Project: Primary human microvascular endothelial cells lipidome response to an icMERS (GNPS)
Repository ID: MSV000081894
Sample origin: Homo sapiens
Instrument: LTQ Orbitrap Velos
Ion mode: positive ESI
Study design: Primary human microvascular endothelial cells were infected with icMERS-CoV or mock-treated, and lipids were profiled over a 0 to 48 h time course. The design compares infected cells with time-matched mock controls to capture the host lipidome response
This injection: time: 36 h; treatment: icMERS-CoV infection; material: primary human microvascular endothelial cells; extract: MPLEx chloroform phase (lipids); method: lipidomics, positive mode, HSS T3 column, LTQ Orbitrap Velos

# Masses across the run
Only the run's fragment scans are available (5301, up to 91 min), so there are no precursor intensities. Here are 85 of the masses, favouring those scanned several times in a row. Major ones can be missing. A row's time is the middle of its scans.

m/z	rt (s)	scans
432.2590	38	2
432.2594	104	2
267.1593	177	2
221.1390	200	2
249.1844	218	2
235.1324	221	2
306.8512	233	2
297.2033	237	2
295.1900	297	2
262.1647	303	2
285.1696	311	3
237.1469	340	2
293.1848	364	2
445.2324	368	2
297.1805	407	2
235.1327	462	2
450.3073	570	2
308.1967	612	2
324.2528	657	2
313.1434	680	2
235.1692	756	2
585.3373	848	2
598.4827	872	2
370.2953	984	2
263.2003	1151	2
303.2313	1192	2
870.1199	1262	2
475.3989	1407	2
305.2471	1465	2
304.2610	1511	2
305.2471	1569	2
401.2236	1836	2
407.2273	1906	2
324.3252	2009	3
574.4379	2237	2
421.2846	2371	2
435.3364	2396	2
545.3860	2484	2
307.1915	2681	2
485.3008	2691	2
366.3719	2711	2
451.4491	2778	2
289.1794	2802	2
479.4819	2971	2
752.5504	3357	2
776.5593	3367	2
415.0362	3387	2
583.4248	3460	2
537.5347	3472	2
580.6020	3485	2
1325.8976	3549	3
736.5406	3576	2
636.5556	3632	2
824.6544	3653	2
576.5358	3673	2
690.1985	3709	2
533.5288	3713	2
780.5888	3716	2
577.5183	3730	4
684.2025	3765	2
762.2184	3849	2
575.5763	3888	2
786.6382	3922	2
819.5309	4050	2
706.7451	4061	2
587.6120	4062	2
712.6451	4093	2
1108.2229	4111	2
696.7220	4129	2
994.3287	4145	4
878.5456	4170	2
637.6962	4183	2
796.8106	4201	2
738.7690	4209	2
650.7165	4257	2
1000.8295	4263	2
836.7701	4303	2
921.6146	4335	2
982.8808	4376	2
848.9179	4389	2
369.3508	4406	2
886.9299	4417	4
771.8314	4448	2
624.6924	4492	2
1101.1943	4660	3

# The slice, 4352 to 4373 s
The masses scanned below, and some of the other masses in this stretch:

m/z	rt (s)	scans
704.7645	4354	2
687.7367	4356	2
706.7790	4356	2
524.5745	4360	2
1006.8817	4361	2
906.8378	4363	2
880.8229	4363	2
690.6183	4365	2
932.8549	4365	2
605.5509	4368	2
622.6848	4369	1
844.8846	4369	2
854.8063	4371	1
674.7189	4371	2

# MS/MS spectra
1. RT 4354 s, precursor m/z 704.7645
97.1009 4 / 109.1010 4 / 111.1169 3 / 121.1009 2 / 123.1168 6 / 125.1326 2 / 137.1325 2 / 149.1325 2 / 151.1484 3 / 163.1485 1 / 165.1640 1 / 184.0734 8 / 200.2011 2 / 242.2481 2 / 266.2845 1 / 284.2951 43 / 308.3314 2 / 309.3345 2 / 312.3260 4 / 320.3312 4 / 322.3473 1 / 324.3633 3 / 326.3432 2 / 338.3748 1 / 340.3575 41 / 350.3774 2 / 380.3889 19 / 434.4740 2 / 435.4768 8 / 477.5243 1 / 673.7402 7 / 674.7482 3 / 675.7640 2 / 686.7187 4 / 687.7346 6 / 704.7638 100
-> Ranked ion formulas (unconfirmed): C48H98NO+, score 0.61. Assuming C48H98NO+: fragments: 434.4740 C30H60N+, 380.3889 C25H50NO+, 340.3575 C22H46NO+, 326.3432 C21H44NO+, 324.3633 C22H46N+, 320.3312 C22H42N+, 312.3260 C20H42NO+, 284.2951 C18H38NO+, 242.2481 C15H32NO+, 200.2011 C12H26NO+, 151.1484 C11H19+, 137.1325 C10H17+, 125.1326 C9H17+, 123.1168 C9H15+, 111.1169 C8H15+, 109.1010 C8H13+, 97.1009 C7H13+. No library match.

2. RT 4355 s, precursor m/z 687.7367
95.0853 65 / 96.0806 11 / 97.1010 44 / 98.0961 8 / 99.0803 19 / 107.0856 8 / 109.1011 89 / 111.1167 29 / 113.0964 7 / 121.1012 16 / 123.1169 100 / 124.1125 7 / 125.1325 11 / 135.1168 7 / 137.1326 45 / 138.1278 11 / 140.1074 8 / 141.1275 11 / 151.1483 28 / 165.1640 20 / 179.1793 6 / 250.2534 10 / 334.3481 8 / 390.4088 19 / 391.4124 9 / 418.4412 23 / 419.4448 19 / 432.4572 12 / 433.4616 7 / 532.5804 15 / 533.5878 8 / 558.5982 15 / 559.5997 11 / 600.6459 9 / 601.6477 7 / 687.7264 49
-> Low-mass fragments fit 165.1640 C12H21+, 151.1483 C11H19+, 141.1275 C9H17O+, 140.1074 C8H14NO+, 138.1278 C9H16N+, 137.1326 C10H17+, 135.1168 C10H15+, 125.1325 C9H17+, 124.1125 C8H14N+, 123.1169 C9H15+, 121.1012 C9H13+, 113.0964 C7H13O+, 111.1167 C8H15+, 109.1011 C8H13+, 107.0856 C8H11+, 99.0803 C6H11O+, 98.0961 C6H12N+, 97.1010 C7H13+, 96.0806 C6H10N+, 95.0853 C7H11+. No confident formula. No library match.

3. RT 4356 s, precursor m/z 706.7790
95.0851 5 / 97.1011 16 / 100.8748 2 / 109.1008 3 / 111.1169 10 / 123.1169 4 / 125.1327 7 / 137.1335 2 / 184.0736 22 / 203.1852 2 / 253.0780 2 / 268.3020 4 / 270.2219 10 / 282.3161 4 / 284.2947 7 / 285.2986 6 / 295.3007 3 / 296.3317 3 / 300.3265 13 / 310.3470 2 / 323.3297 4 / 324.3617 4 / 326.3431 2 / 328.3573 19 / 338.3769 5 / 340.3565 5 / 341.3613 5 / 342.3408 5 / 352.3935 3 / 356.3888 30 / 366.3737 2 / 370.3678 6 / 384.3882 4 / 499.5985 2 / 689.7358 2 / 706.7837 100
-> Low-mass fragments fit 125.1327 C9H17+, 123.1169 C9H15+, 111.1169 C8H15+, 109.1008 C8H13+, 97.1011 C7H13+, 95.0851 C7H11+. No confident formula. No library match.

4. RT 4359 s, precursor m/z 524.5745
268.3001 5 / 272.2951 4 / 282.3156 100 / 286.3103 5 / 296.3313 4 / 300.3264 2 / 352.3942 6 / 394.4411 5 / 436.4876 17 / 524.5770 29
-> C35H74NO+; most likely C35H74NO as [M]+. No structure assigned. Class: Organonitrogen compounds.
Fragment ions:
  524.5770 = C35H74NO+ precursor
  436.4876 = C30H62N+ loss of C5H12O
  394.4411 = C27H56N+ loss of C8H18O
  352.3942 = C24H50N+ loss of C11H24O
  286.3103 = C18H40NO+
  282.3156 = C19H40N+
  268.3001 = C18H38N+

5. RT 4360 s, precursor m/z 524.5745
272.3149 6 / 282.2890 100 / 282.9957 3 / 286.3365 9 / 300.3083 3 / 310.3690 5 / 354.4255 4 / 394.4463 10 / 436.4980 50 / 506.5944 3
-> Composition C35H74NO+; not identified further. A better scan would help confirm this.

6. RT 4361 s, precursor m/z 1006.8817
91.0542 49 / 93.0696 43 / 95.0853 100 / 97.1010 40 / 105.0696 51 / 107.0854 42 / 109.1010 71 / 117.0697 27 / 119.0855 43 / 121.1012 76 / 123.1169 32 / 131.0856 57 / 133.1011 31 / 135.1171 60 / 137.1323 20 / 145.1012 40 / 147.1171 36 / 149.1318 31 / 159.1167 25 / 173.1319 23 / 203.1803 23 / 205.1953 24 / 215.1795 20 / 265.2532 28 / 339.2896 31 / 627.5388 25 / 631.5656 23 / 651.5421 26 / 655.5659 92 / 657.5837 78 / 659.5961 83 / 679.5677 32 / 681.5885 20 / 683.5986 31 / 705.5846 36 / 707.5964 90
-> Composition C65H116NO6+; not identified further. Class: Glycerolipids.
Fragment ions:
  707.5964 = C47H79O4+
  705.5846 = C47H77O4+
  683.5986 = C45H79O4+
  679.5677 = C45H75O4+
  659.5961 = C43H79O4+
  657.5837 = C43H77O4+
  655.5659 = C43H75O4+
  651.5421 = C39H73NO6+•
  631.5656 = C41H75O4+
  339.2896 = C21H39O3+
  265.2532 = C18H33O+
  215.1795 = C16H23+
  205.1953 = C15H25+
  203.1803 = C15H23+
  173.1319 = C13H17+
  159.1167 = C12H15+
  149.1318 = C11H17+
  147.1171 = C11H15+
  145.1012 = C11H13+
  137.1323 = C10H17+
  135.1171 = C10H15+
  133.1011 = C10H13+
  131.0856 = C10H11+
  123.1169 = C9H15+
  121.1012 = C9H13+
  119.0855 = C9H11+
  117.0697 = C9H9+
  109.1010 = C8H13+
  107.0854 = C8H11+
  105.0696 = C8H9+
  97.1010 = C7H13+
  95.0853 = C7H11+
  93.0696 = C7H9+
  91.0542 = C7H7+

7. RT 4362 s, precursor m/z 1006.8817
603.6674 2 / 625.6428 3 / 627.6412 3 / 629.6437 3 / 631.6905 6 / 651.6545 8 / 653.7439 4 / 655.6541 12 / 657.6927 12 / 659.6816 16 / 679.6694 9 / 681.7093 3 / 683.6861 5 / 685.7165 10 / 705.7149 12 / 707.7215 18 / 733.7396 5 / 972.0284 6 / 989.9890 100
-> Tentative composition C65H116NO6+. A better scan would help confirm this. Much of the strong signal is not assigned to this ion.

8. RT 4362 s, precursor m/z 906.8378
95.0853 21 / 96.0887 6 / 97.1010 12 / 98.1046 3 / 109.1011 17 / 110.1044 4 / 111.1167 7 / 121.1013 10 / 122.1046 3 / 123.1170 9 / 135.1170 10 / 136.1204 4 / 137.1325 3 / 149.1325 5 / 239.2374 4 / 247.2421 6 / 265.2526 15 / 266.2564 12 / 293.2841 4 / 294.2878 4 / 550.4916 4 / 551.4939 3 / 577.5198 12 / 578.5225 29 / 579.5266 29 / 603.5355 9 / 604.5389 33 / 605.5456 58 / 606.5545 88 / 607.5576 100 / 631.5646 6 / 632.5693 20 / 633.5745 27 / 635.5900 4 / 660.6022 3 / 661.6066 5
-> Low-mass fragments fit 149.1325 C11H17+, 135.1170 C10H15+, 123.1170 C9H15+, 121.1013 C9H13+, 111.1167 C8H15+, 109.1011 C8H13+, 97.1010 C7H13+, 95.0853 C7H11+. No confident formula. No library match.

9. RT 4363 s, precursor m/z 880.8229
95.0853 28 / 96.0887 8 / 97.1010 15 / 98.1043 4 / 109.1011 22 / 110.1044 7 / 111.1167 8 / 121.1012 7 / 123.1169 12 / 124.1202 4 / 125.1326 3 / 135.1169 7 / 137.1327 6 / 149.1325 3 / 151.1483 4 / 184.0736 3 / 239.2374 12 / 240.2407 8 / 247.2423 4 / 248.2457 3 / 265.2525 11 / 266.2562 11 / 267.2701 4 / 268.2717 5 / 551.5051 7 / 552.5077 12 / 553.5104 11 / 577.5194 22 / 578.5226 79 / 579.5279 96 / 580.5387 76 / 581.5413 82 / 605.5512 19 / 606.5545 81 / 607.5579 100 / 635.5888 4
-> Low-mass fragments fit 137.1327 C10H17+, 135.1169 C10H15+, 123.1169 C9H15+, 121.1012 C9H13+, 111.1167 C8H15+, 109.1011 C8H13+, 97.1010 C7H13+, 95.0853 C7H11+. No confident formula. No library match.

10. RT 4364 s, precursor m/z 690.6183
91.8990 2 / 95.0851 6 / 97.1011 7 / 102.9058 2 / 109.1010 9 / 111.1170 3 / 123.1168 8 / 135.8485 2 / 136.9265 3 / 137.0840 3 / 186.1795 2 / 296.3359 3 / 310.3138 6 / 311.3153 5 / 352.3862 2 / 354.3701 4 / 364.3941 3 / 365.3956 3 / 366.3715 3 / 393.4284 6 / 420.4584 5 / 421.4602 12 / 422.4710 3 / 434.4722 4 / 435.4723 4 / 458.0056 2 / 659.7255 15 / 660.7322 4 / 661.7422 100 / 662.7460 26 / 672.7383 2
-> Tentative composition C47H80NO2+.

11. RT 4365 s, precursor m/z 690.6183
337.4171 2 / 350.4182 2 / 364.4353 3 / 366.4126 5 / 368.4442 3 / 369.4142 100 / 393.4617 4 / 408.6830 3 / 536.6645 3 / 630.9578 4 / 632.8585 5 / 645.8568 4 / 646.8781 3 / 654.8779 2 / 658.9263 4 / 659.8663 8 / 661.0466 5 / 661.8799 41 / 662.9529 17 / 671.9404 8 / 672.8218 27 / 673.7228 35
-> Tentative composition C47H80NO2+. A better scan would help confirm this.

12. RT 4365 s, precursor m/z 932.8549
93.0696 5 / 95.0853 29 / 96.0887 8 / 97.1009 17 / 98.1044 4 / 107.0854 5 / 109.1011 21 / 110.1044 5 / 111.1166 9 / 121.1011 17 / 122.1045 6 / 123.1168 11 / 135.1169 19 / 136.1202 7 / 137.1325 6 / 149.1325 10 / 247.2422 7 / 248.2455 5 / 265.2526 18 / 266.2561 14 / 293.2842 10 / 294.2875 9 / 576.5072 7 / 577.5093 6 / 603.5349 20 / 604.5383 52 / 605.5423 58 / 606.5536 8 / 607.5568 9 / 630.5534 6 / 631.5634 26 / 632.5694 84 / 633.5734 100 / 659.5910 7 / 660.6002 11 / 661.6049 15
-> Tentative composition C59H112NO6+. What was isolated is the M+2 isotope of that ion.

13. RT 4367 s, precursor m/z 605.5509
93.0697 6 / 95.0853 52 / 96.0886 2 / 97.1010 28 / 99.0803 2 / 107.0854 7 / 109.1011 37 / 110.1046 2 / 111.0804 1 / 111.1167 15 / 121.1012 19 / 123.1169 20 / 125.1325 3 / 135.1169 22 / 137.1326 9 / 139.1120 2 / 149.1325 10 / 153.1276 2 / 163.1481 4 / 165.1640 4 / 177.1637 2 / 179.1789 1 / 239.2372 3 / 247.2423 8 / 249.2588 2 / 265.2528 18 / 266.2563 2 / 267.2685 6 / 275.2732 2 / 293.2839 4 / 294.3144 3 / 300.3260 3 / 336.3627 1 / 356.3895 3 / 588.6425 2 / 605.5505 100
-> Composition C39H73O4+; not identified further. Class: Glycerolipids.
Fragment ions:
  605.5505 = C39H73O4+ precursor
  293.2839 = C20H37O+
  267.2685 = C18H35O+
  265.2528 = C18H33O+
  247.2423 = C18H31+
  239.2372 = C16H31O+
  165.1640 = C12H21+
  163.1481 = C12H19+
  149.1325 = C11H17+
  137.1326 = C10H17+
  135.1169 = C10H15+
  125.1325 = C9H17+
  123.1169 = C9H15+
  121.1012 = C9H13+
  111.1167 = C8H15+
  109.1011 = C8H13+
  107.0854 = C8H11+
  97.1010 = C7H13+
  95.0853 = C7H11+
  93.0697 = C7H9+

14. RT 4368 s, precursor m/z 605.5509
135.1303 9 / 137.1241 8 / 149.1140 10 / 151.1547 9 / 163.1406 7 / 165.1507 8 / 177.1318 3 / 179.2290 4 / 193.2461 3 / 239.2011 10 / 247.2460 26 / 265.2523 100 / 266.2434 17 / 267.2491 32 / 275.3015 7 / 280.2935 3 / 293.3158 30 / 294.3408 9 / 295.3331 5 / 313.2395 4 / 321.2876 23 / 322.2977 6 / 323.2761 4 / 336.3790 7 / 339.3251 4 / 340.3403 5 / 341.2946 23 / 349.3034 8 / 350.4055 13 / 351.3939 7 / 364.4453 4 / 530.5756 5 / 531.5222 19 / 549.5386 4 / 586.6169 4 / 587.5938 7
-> Tentative composition C39H73O4+.

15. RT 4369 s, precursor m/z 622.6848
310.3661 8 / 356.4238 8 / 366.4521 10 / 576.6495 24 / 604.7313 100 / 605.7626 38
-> Tentative composition C42H88NO+. A better scan would help confirm this.

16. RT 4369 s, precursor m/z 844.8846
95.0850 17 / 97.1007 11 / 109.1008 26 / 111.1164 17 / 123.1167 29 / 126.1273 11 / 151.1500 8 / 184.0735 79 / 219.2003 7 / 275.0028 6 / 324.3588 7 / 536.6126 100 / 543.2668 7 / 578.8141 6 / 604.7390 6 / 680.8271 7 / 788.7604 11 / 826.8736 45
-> Precursor loses H2O to 826.8736. Low-mass fragments fit 126.1273 C8H16N+, 123.1167 C9H15+, 111.1164 C8H15+, 109.1008 C8H13+, 97.1007 C7H13+, 95.0850 C7H11+. No confident formula. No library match.

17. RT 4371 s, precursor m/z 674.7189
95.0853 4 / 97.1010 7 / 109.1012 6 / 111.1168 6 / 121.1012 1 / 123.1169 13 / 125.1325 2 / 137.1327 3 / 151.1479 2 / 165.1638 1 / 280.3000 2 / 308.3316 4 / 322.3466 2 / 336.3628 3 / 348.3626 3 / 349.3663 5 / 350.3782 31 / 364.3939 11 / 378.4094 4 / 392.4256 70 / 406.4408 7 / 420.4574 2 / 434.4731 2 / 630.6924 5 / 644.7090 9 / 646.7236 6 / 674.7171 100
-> Precursor loses CH2O to 644.7090. Low-mass fragments fit 123.1169 C9H15+, 111.1168 C8H15+, 109.1012 C8H13+, 97.1010 C7H13+, 95.0853 C7H11+. Ranked ion formulas (unconfirmed): C46H92NO+, score 0.31. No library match.

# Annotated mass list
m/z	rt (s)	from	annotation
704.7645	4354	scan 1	unknown
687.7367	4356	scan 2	unknown
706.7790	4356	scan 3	unknown
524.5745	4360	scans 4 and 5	probably C35H74NO [M]+
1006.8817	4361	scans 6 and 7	C65H116NO6+
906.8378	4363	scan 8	unknown
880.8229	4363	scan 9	unknown
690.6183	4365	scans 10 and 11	tentatively C47H80NO2+
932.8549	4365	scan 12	perhaps an isotope peak of C59H112NO6+
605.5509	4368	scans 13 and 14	C39H73O4+
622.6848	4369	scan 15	tentatively C42H88NO+
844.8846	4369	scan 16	unknown
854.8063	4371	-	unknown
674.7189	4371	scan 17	unknown